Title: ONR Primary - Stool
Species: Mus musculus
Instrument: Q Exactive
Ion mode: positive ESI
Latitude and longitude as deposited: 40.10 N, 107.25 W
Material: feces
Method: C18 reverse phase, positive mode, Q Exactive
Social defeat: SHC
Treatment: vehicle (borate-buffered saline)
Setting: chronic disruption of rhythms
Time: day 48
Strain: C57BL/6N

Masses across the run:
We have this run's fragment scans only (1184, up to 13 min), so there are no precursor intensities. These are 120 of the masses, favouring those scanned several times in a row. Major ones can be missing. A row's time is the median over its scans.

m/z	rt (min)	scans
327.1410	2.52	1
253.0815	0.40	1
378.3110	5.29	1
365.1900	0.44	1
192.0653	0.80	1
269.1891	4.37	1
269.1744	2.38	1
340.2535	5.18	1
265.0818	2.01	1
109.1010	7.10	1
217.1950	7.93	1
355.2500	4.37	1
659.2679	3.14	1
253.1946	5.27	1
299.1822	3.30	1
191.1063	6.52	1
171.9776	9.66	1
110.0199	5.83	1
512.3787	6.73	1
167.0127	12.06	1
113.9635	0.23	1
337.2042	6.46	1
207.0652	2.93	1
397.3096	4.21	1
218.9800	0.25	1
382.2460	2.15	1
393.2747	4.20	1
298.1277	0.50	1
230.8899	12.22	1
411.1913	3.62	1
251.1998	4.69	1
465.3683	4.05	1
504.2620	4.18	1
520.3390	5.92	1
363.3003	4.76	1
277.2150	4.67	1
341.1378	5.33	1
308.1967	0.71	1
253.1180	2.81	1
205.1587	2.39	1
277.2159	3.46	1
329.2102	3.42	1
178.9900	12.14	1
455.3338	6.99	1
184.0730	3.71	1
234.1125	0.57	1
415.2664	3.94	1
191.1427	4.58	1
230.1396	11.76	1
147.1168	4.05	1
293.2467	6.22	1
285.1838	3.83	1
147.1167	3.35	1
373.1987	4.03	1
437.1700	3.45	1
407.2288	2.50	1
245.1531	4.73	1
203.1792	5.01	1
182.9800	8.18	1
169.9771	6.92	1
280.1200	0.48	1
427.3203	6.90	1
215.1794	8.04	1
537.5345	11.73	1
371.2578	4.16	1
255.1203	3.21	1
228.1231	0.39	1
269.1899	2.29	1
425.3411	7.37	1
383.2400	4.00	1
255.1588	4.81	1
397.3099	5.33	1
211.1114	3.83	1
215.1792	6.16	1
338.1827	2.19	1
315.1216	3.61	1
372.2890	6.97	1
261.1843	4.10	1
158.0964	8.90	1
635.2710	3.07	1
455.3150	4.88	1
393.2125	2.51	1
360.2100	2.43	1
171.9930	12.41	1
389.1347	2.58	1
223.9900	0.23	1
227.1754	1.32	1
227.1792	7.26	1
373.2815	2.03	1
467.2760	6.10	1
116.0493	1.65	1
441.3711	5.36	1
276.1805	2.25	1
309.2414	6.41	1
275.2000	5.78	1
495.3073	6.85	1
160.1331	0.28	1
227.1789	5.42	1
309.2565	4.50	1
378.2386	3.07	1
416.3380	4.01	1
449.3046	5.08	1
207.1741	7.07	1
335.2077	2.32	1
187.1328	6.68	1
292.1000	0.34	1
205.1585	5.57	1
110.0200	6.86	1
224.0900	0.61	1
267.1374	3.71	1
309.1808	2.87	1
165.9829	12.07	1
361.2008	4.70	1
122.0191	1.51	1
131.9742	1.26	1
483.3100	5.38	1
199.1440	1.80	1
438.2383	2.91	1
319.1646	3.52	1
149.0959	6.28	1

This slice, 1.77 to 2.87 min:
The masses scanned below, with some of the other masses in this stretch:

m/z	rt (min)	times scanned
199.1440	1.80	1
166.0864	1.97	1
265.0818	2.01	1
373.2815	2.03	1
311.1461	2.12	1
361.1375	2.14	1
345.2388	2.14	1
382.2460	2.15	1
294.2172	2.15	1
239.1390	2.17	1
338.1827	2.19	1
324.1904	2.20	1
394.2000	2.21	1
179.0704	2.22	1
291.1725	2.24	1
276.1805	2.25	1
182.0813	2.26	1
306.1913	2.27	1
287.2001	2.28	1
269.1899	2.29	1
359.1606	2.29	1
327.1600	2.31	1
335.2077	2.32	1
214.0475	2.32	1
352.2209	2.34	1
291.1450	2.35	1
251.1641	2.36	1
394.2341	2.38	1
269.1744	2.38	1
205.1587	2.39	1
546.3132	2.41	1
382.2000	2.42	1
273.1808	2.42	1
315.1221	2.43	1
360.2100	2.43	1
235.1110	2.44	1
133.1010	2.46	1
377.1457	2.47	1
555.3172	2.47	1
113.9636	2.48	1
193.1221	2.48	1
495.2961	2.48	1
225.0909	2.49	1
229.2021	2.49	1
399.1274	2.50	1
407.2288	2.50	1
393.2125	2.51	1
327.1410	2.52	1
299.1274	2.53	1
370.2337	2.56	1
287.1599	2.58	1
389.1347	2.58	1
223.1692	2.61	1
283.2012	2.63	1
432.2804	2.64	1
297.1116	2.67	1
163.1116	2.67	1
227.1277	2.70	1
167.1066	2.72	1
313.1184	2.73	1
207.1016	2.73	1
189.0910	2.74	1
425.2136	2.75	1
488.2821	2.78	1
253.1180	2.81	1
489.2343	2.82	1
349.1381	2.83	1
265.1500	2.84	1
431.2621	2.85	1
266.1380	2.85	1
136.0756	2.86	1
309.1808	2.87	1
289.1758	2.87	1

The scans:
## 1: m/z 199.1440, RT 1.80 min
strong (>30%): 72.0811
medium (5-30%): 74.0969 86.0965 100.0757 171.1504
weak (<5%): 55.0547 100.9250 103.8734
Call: The ion is C10H19N2O2+.
Assigned peaks:
- m/z 72.0811 C4H10N+ loss of C6H9NO2
- m/z 74.0969 C4H12N+ loss of C6H7NO2
- m/z 86.0965 C5H12N+ loss of C5H7NO2
- m/z 100.0757 C5H10NO+ loss of C5H9NO
Structure candidates, most likely first:
- 3,6-Diisopropylpiperazine-2,5-dione, CC(C)C1NC(=O)C(C(C)C)NC1=O as [M+H]+ 18%
- 3-propan-2-yl-6-propylpiperazine-2,5-dione, CCCC1NC(=O)C(C(C)C)NC1=O as [M+H]+ 4%
- Valylvaline, CC(C)C(N)C(=O)NC(C(=O)O)C(C)C as [M+H-H2O]+ 4%
- other 74%

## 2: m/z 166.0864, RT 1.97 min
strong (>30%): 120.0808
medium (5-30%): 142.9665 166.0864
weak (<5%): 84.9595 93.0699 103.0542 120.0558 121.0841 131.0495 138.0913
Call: The ion is C9H12NO2+. Likely class: Carboxylic acids and derivatives.
Assigned peaks:
- m/z 120.0808 C8H10N+ loss of CH2O2
- m/z 166.0864 precursor

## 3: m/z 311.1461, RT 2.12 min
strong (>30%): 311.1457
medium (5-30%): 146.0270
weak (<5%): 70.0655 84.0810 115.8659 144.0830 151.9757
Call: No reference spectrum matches. Formula: undetermined. Low-mass fragments fit 84.0810 C5H10N+, 70.0655 C4H8N+. Possible markers: 84.0810 (lysine or pipecolate immonium), 70.0655 (proline immonium).

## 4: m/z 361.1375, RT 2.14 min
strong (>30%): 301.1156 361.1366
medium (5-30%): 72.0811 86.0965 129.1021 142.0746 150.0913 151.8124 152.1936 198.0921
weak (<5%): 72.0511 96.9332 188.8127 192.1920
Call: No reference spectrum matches. Formula: undetermined. Neutral losses: C2H4O2 to 301.1156. Low-mass fragments fit 150.0913 C9H12NO+, 129.1021 C6H13N2O+, 86.0965 C5H12N+, 72.0811 C4H10N+.

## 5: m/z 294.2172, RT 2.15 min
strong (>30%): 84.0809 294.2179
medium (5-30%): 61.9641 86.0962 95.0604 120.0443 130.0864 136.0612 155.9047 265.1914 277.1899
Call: Ion formula probably C16H28N3O2+.
Assigned peaks:
- m/z 84.0809 C5H10N+
- m/z 86.0962 C5H12N+
- m/z 95.0604 C5H7N2+ loss of C11H21NO2
- m/z 120.0443 C7H6NO+ loss of C9H22N2O
- m/z 130.0864 C6H12NO2+ loss of C10H16N2
- m/z 265.1914 C15H25N2O2+ loss of CH3N
- m/z 277.1899 C16H25N2O2+ loss of NH3
- m/z 294.2179 precursor

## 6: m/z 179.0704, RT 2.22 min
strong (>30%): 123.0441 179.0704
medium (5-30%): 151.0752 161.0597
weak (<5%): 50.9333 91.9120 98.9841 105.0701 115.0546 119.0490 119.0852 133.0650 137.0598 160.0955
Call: C10H11O3+; most likely C10H10O3 as [M+H]+. No structure assigned.
Assigned peaks:
- m/z 105.0701 C8H9+ loss of C2H2O3
- m/z 115.0546 C9H7+ loss of CH2O2 + H2O
- m/z 119.0490 C8H7O+ loss of C2H4O2
- m/z 123.0441 C7H7O2+ loss of C3H4O
- m/z 133.0650 C9H9O+ loss of CH2O2
- m/z 137.0598 C8H9O2+ loss of C2H2O
- m/z 151.0752 C9H11O2+ loss of CO
- m/z 161.0597 C10H9O2+ loss of H2O
- m/z 179.0704 precursor
Structure candidates for C10H10O3 [M+H]+, most likely first:
- 5,6-dihydroxy-2-methyl-2,3-dihydroinden-1-one, CC1Cc2cc(O)c(O)cc2C1=O 17%
- 3-(3,4-dihydroxyphenyl)-2-methylprop-2-enal, CC(C=O)=Cc1ccc(O)c(O)c1 4%
- 6,7-dihydroxy-3,4-dihydro-2H-naphthalen-1-one, O=C1CCCc2cc(O)c(O)cc21 3%
- other 76%

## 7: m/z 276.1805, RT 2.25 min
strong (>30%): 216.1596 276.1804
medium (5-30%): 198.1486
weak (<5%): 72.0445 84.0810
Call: C13H26NO5+; most likely C13H25NO5 as [M+H]+. No structure assigned.
Assigned peaks:
- m/z 84.0810 C5H10N+ loss of C8H16O5
- m/z 198.1486 C11H20NO2+ loss of C2H6O3
- m/z 216.1596 C11H22NO3+ loss of C2H4O2
- m/z 276.1804 precursor

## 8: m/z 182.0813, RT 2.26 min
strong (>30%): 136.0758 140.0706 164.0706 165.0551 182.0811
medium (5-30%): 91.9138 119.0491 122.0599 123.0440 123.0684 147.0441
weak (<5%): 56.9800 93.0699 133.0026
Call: C9H12NO3+; most likely C9H11NO3 as [M+H]+. No structure assigned.
Assigned peaks:
- m/z 93.0699 C7H9+ loss of C2H3NO3
- m/z 119.0491 C8H7O+ loss of CH5NO2
- m/z 122.0599 C7H8NO+ loss of C2H4O2
- m/z 123.0440 C7H7O2+ loss of C2H5NO
- m/z 136.0758 C8H10NO+ loss of CH2O2
- m/z 140.0706 C7H10NO2+ loss of C2H2O
- m/z 147.0441 C9H7O2+ loss of H2O + NH3
- m/z 164.0706 C9H10NO2+ loss of H2O
- m/z 165.0551 C9H9O3+ loss of NH3
- m/z 182.0811 precursor

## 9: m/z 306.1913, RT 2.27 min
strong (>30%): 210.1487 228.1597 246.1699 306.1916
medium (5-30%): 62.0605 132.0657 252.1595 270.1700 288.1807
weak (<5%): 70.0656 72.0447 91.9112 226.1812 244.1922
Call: C14H28NO6+; most likely C14H27NO6 as [M+H]+. No structure assigned.
Assigned peaks:
- m/z 62.0605 C2H8NO+
- m/z 70.0656 C4H8N+
- m/z 72.0447 C3H6NO+
- m/z 132.0657 C5H10NO3+ loss of C9H18O3
- m/z 210.1487 C12H20NO2+
- m/z 228.1597 C12H22NO3+ loss of C2H6O3
- m/z 246.1699 C12H24NO4+ loss of C2H4O2
- m/z 252.1595 C14H22NO3+ loss of 3 H2O
- m/z 270.1700 C14H24NO4+ loss of 2 H2O
- m/z 288.1807 C14H26NO5+ loss of H2O
- m/z 306.1916 precursor

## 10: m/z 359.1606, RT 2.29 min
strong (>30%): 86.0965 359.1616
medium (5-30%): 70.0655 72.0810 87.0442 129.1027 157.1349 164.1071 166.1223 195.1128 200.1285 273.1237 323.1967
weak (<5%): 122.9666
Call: Ion formula probably C14H28N2NaO5S+. This ion alone may not settle the call.
Assigned peaks:
- m/z 70.0655 C4H8N+
- m/z 72.0810 C4H10N+
- m/z 86.0965 C5H12N+
- m/z 87.0442 C4H7O2+
- m/z 129.1027 C6H13N2O+
- m/z 164.1071 C10H14NO+
- m/z 166.1223 C10H16NO+
- m/z 195.1128 C10H15N2O2+
- m/z 200.1285 C10H18NO3+ loss of C4H10NNaO2S
- m/z 273.1237 C10H22N2NaO3S+ loss of C4H6O2
- m/z 359.1616 precursor

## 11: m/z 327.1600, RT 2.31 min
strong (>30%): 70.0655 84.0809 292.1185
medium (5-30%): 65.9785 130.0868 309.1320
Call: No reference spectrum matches. Formula: undetermined. Low-mass fragments fit 130.0868 C6H12NO2+, 84.0809 C5H10N+, 70.0655 C4H8N+. Possible markers: 84.0809 (lysine or pipecolate immonium), 70.0655 (proline immonium).

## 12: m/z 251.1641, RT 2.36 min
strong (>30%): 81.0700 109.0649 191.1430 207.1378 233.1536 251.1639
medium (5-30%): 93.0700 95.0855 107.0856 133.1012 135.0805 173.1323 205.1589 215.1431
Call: The ion is C15H23O3+.
Assigned peaks:
- m/z 81.0700 C6H9+ loss of C9H14O3
- m/z 93.0700 C7H9+ loss of C8H14O3
- m/z 95.0855 C7H11+ loss of C8H12O3
- m/z 107.0856 C8H11+ loss of C7H12O3
- m/z 109.0649 C7H9O+ loss of C8H14O2
- m/z 133.1012 C10H13+ loss of C5H10O3
- m/z 135.0805 C9H11O+ loss of C6H12O2
- m/z 173.1323 C13H17+ loss of C2H6O3
- m/z 191.1430 C13H19O+ loss of C2H4O2
- m/z 205.1589 C14H21O+ loss of CH2O2
- m/z 207.1378 C13H19O2+ loss of C2H4O
- m/z 215.1431 C15H19O+ loss of 2 H2O
- m/z 233.1536 C15H21O2+ loss of H2O
- m/z 251.1639 precursor

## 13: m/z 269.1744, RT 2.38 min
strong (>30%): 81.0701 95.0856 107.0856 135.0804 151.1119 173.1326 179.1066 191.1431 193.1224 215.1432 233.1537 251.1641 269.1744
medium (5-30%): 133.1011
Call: C15H25O4+; most likely C15H24O4 as [M+H]+. No structure assigned.
Assigned peaks:
- m/z 81.0701 C6H9+ loss of C9H16O4
- m/z 95.0856 C7H11+ loss of C8H14O4
- m/z 107.0856 C8H11+ loss of C7H14O4
- m/z 133.1011 C10H13+ loss of C5H12O4
- m/z 135.0804 C9H11O+ loss of C6H14O3
- m/z 151.1119 C10H15O+ loss of C5H10O3
- m/z 173.1326 C13H17+
- m/z 179.1066 C11H15O2+ loss of C4H10O2
- m/z 191.1431 C13H19O+ loss of C2H6O3
- m/z 193.1224 C12H17O2+ loss of C3H8O2
- m/z 215.1432 C15H19O+ loss of 3 H2O
- m/z 233.1537 C15H21O2+ loss of 2 H2O
- m/z 251.1641 C15H23O3+ loss of H2O
- m/z 269.1744 precursor
Structure candidates for C15H24O4 [M+H]+, most likely first:
- Deoxydihydro-artemisinin, CC1CCC2C(C)C(O)OC3OC4(C)CCC1C32O4 10%
- CC1CCC2C(C)COC3OC4(C)CCC1C32OO4 3%
- other 87%

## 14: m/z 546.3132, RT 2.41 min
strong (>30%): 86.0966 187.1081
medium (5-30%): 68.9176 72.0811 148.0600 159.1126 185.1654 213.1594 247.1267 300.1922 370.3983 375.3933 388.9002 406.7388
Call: C24H44N5O9+; most likely C24H43N5O9 as [M+H]+. No structure assigned. Likely class: Carboxylic acids and derivatives.
Assigned peaks:
- m/z 72.0811 C4H10N+
- m/z 86.0966 C5H12N+
- m/z 148.0600 C5H10NO4+
- m/z 159.1126 C7H15N2O2+
- m/z 185.1654 C10H21N2O+
- m/z 187.1081 C8H15N2O3+
- m/z 213.1594 C11H21N2O2+
- m/z 300.1922 C14H26N3O4+

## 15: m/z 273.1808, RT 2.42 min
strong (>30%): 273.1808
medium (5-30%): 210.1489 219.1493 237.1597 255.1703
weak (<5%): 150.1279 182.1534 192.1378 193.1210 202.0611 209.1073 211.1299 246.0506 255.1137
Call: C13H25N2O4+; most likely C13H24N2O4 as [M+H]+. No structure assigned.
Assigned peaks:
- m/z 150.1279 C10H16N+ loss of C3H9NO4
- m/z 182.1534 C11H20NO+ loss of C2H5NO3
- m/z 192.1378 C12H18NO+
- m/z 210.1489 C12H20NO2+ loss of CH5NO2
- m/z 219.1493 C13H19N2O+ loss of 3 H2O
- m/z 237.1597 C13H21N2O2+ loss of 2 H2O
- m/z 255.1703 C13H23N2O3+ loss of H2O
- m/z 273.1808 precursor

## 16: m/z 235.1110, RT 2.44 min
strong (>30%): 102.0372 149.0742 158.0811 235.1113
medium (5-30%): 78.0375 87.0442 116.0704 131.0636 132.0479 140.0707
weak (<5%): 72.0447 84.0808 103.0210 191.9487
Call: C9H19N2O3S+; most likely C9H18N2O3S as [M+H]+. No structure assigned.
Assigned peaks:
- m/z 72.0447 C3H6NO+ loss of C6H13NO2S
- m/z 78.0375 C2H8NS+ loss of C7H11NO3
- m/z 84.0808 C5H10N+ loss of C4H9NO3S
- m/z 87.0442 C4H7O2+ loss of C5H12N2OS
- m/z 102.0372 C4H8NS+ loss of C5H11NO3
- m/z 103.0210 C4H7OS+ loss of C5H12N2O2
- m/z 116.0704 C5H10NO2+ loss of C4H9NOS
- m/z 131.0636 C5H11N2S+ loss of C4H8O3
- m/z 132.0479 C5H10NOS+ loss of C4H9NO2
- m/z 140.0707 C7H10NO2+
- m/z 149.0742 C5H13N2OS+ loss of C4H6O2
- m/z 158.0811 C7H12NO3+ loss of C2H7NS
- m/z 235.1113 precursor
Structure candidates for C9H18N2O3S [M+H]+, most likely first:
- CC(O)CC(=O)NCCC(=O)NCCS (in silico) 13%
- other 87%

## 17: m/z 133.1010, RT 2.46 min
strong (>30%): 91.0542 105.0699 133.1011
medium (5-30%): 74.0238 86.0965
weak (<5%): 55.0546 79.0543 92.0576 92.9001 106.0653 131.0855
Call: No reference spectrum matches. Formula: undetermined. Neutral losses: C2H4 to 105.0699, C3H6 to 91.0542. Low-mass fragments fit 105.0699 C8H9+, 91.0542 C7H7+. Possible markers: 91.0542 (benzyl or tropylium).

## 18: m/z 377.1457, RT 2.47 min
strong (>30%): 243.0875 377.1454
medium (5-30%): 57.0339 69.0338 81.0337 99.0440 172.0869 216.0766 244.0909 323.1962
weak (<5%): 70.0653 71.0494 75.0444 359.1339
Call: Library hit: Riboflavin; C17H20N4O6; [M+H]+; Cc1cc2nc3c(O)nc(=O)nc-3n(CC(O)C(O)C(O)CO)c2cc1C. Regioisomers cannot be ruled out by MS2. (Organoheterocyclic compounds / Pteridines and derivatives).
Assigned peaks:
- m/z 57.0339 C3H5O+
- m/z 69.0338 C4H5O+
- m/z 71.0494 C4H7O+
- m/z 75.0444 C3H7O2+
- m/z 81.0337 C5H5O+
- m/z 99.0440 C5H7O2+
- m/z 172.0869 C10H10N3+
- m/z 216.0766 C11H10N3O2+ loss of C6H11NO4
- m/z 243.0875 C12H11N4O2+ from *n1c2nc(=O)nc(O)c-2nc2cc(C)c(C)cc21
- m/z 359.1339 C17H19N4O5+ loss of H2O
- m/z 377.1454 precursor

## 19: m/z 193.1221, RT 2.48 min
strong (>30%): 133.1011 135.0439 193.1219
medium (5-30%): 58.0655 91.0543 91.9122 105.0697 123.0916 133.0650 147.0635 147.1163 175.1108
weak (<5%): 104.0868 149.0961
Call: The ion is C12H17O2+.
Assigned peaks:
- m/z 91.0543 C7H7+ loss of C5H10O2
- m/z 105.0697 C8H9+ loss of C4H8O2
- m/z 133.0650 C9H9O+ loss of C3H8O
- m/z 133.1011 C10H13+ loss of C2H4O2
- m/z 135.0439 C8H7O2+ loss of C4H10
- m/z 147.1163 C11H15+ loss of CH2O2
- m/z 149.0961 C10H13O+ loss of C2H4O
- m/z 175.1108 C12H15O+ loss of H2O
- m/z 193.1219 precursor

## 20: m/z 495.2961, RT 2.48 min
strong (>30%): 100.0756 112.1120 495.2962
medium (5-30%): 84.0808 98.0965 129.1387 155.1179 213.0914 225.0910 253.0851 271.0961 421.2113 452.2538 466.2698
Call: C28H39N4O4+; most likely C28H38N4O4 as [M+H]+. No structure assigned. Likely class: Macrolactams.
Assigned peaks:
- m/z 84.0808 C5H10N+
- m/z 98.0965 C6H12N+
- m/z 100.0756 C5H10NO+
- m/z 112.1120 C7H14N+
- m/z 129.1387 C7H17N2+
- m/z 155.1179 C8H15N2O+
- m/z 213.0914 C14H13O2+
- m/z 225.0910 C15H13O2+
- m/z 253.0851 C16H13O3+
- m/z 271.0961 C16H15O4+
- m/z 421.2113 C25H29N2O4+ loss of C3H10N2
- m/z 452.2538 C26H34N3O4+ loss of C2H5N
- m/z 466.2698 C27H36N3O4+ loss of CH3N
- m/z 495.2962 precursor
Structure candidates for C28H38N4O4 [M+H]+, most likely first:
- O=C1CC2NCCCNCCCCN(CCCN1)C(=O)CCc1ccc(O)c(c1)Oc1ccc2cc1 (in silico) 17%
- O=C1CC2NCCCNCCCCN(CCCN1)C(=O)C(Cc1ccc(O)cc1)c1cc2ccc1O (in silico) 3%
- other 80%

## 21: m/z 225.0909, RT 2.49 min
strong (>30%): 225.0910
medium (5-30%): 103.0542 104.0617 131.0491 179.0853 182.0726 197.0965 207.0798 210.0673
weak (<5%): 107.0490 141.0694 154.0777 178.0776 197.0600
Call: The ion is C15H13O2+.
Assigned peaks:
- m/z 103.0542 C8H7+ loss of C7H6O2
- m/z 104.0617 C8H8+•
- m/z 107.0490 C7H7O+ loss of C8H6O
- m/z 131.0491 C9H7O+ loss of C6H6O
- m/z 141.0694 C11H9+ loss of C4H4O2
- m/z 178.0776 C14H10+•
- m/z 179.0853 C14H11+ loss of CH2O2
- m/z 182.0726 C13H10O+•
- m/z 197.0600 C13H9O2+ loss of C2H4
- m/z 197.0965 C14H13O+ loss of CO
- m/z 207.0798 C15H11O+ loss of H2O
- m/z 210.0673 C14H10O2+•
- m/z 225.0910 precursor

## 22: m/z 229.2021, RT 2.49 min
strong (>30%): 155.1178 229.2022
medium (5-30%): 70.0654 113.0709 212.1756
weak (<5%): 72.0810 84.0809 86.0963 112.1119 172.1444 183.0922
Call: C11H25N4O+; most likely C11H24N4O as [M+H]+. No structure assigned.
Assigned peaks:
- m/z 70.0654 C4H8N+ loss of C7H17N3O
- m/z 86.0963 C5H12N+ loss of C6H13N3O
- m/z 112.1119 C7H14N+ loss of C4H11N3O
- m/z 113.0709 C5H9N2O+ loss of C6H16N2
- m/z 155.1178 C8H15N2O+ loss of C3H10N2
- m/z 172.1444 C8H18N3O+ loss of C3H7N
- m/z 212.1756 C11H22N3O+ loss of NH3
- m/z 229.2022 precursor
Structure candidates for C11H24N4O [M+H]+, most likely first:
- NCCCNCCCCN1CCCNC1=O (in silico) 15%
- N-(3-aminopropyl)-N'-(3-isocyanatopropyl)butane-1,4-diamine, NCCCNCCCCNCCCN=C=O 3%
- other 82%

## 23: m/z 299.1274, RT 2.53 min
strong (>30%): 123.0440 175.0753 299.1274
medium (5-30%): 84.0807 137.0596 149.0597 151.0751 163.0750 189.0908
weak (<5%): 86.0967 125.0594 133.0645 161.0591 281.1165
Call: The ion is C18H19O4+.
Assigned peaks:
- m/z 123.0440 C7H7O2+ loss of C11H12O2
- m/z 137.0596 C8H9O2+ loss of C10H10O2
- m/z 149.0597 C9H9O2+ loss of C9H10O2
- m/z 151.0751 C9H11O2+ loss of C9H8O2
- m/z 163.0750 C10H11O2+ loss of C8H8O2
- m/z 175.0753 C11H11O2+ loss of C7H8O2
- m/z 189.0908 C12H13O2+ loss of C6H6O2
- m/z 299.1274 precursor

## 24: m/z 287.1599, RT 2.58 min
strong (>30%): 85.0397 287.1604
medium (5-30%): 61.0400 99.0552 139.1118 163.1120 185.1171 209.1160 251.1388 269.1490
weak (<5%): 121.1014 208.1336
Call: C13H23N2O5+; most likely C13H22N2O5 as [M+H]+. No structure assigned.
Assigned peaks:
- m/z 85.0397 C3H5N2O+
- m/z 99.0552 C4H7N2O+ loss of C9H16O4
- m/z 139.1118 C9H15O+ loss of C4H8N2O4
- m/z 163.1120 C11H15O+ loss of C2H8N2O4
- m/z 185.1171 C10H17O3+ loss of C3H6N2O2
- m/z 208.1336 C12H18NO2+ loss of CH5NO3
- m/z 251.1388 C13H19N2O3+ loss of 2 H2O
- m/z 269.1490 C13H21N2O4+ loss of H2O
- m/z 287.1604 precursor
Structure candidates for C13H22N2O5 [M+H]+, most likely first:
- O=C(O)CCCCCCCC(C(=O)O)C1CNC(=O)N1 (in silico) 13%
- other 87%

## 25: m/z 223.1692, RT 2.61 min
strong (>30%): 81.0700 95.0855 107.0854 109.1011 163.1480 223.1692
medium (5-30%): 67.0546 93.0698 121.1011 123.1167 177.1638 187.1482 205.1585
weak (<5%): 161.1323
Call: The ion is C14H23O2+.
Assigned peaks:
- m/z 67.0546 C5H7+ loss of C9H16O2
- m/z 81.0700 C6H9+ loss of C8H14O2
- m/z 93.0698 C7H9+ loss of C7H14O2
- m/z 95.0855 C7H11+ loss of C7H12O2
- m/z 107.0854 C8H11+ loss of C6H12O2
- m/z 109.1011 C8H13+ loss of C6H10O2
- m/z 121.1011 C9H13+ loss of C5H10O2
- m/z 123.1167 C9H15+ loss of C5H8O2
- m/z 161.1323 C12H17+ loss of C2H6O2
- m/z 163.1480 C12H19+ loss of C2H4O2
- m/z 177.1638 C13H21+ loss of CH2O2
- m/z 187.1482 C14H19+ loss of 2 H2O
- m/z 205.1585 C14H21O+ loss of H2O
- m/z 223.1692 precursor

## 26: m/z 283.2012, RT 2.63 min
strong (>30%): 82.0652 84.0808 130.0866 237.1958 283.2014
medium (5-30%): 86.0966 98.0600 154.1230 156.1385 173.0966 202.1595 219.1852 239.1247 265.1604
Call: The ion is C15H27N2O3+. Likely class: Carboxylic acids and derivatives.
Assigned peaks:
- m/z 82.0652 C5H8N+
- m/z 84.0808 C5H10N+ loss of C10H17NO3
- m/z 86.0966 C5H12N+ loss of C10H15NO3
- m/z 98.0600 C5H8NO+ loss of C10H19NO2
- m/z 130.0866 C6H12NO2+ loss of C9H15NO
- m/z 154.1230 C9H16NO+ loss of C6H11NO2
- m/z 156.1385 C9H18NO+ loss of C6H9NO2
- m/z 173.0966 C12H13O+
- m/z 202.1595 C14H20N+
- m/z 219.1852 C14H23N2+ loss of CH2O2 + H2O
- m/z 237.1958 C14H25N2O+ loss of CH2O2
- m/z 283.2014 precursor

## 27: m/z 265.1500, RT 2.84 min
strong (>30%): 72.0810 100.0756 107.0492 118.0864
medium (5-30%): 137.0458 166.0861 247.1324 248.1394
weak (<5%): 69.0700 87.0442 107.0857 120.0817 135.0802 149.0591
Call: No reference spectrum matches. Ranked ion formulas (unconfirmed): C9H21N4O5+ 0.26. Low-mass fragments fit 118.0864 C5H12NO2+, 100.0756 C5H10NO+, 72.0810 C4H10N+.

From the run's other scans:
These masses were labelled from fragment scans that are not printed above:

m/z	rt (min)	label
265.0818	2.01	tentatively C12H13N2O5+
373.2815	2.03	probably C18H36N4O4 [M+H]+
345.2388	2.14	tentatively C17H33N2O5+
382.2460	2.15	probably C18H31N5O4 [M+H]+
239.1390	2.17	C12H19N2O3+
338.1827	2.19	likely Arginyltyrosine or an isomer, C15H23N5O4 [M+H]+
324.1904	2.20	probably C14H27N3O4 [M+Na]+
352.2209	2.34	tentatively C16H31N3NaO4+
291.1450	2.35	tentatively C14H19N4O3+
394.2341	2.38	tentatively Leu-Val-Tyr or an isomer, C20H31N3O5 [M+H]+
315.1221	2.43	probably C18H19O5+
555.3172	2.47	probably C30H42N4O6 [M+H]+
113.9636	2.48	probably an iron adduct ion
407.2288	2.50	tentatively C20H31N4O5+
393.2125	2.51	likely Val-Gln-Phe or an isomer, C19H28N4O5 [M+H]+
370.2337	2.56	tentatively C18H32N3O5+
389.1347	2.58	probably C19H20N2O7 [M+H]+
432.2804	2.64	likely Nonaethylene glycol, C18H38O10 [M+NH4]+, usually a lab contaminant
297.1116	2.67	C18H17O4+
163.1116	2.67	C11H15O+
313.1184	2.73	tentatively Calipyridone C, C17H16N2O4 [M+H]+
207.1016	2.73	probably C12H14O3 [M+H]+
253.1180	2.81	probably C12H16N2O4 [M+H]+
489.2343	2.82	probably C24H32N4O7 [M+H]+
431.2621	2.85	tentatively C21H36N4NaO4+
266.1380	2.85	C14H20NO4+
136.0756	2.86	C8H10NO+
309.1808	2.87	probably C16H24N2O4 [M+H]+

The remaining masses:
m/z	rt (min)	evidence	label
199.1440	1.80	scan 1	C10H19N2O2+
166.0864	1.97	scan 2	C9H12NO2+
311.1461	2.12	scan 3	unassigned
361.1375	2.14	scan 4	unassigned
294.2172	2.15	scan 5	tentatively C16H28N3O2+
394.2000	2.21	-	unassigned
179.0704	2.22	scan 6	probably C10H10O3 [M+H]+
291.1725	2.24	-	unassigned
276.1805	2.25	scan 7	probably C13H25NO5 [M+H]+
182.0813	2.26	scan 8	probably C9H11NO3 [M+H]+
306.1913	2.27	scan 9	probably C14H27NO6 [M+H]+
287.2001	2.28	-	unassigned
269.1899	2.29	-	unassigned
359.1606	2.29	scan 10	tentatively C14H28N2NaO5S+
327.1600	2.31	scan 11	unassigned
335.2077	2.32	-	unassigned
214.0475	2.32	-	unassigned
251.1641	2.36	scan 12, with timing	probably [M+H-H2O]+ of the molecule that gives 269.1744 (C15H24O4)
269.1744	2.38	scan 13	probably C15H24O4 [M+H]+
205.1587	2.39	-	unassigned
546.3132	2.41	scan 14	probably C24H43N5O9 [M+H]+
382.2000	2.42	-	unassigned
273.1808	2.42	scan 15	probably C13H24N2O4 [M+H]+
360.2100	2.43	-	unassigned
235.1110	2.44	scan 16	probably C9H18N2O3S [M+H]+
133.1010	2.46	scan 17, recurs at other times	unassigned (perhaps background, or a peak's tail)
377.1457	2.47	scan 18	putatively Riboflavin, C17H20N4O6 [M+H]+
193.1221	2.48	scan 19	C12H17O2+
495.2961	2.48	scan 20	probably C28H38N4O4 [M+H]+
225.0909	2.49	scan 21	C15H13O2+
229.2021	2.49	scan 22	probably C11H24N4O [M+H]+
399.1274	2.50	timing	probably [M+Na]+ of the molecule that gives 377.1457 (putatively Riboflavin)
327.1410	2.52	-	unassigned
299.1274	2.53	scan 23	C18H19O4+
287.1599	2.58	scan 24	probably C13H22N2O5 [M+H]+
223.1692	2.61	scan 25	C14H23O2+
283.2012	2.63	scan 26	C15H27N2O3+
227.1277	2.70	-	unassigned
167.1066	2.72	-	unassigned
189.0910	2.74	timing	probably [M+H-H2O]+ of the molecule that gives 207.1016 (C12H14O3)
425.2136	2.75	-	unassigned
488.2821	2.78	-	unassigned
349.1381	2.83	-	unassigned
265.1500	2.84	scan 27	unassigned
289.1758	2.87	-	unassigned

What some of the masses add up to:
- At 2.38 min, 2 masses probably come from one molecule, C15H24O4: 269.1744 [M+H]+ and 251.1641 [M+H-H2O]+.
- At 2.47 min, 2 masses probably come from one molecule, putatively Riboflavin (C17H20N4O6): 377.1457 [M+H]+ and 399.1274 [M+Na]+.
- At 2.73 min, 2 masses probably come from one molecule, C12H14O3: 207.1016 [M+H]+ and 189.0910 [M+H-H2O]+.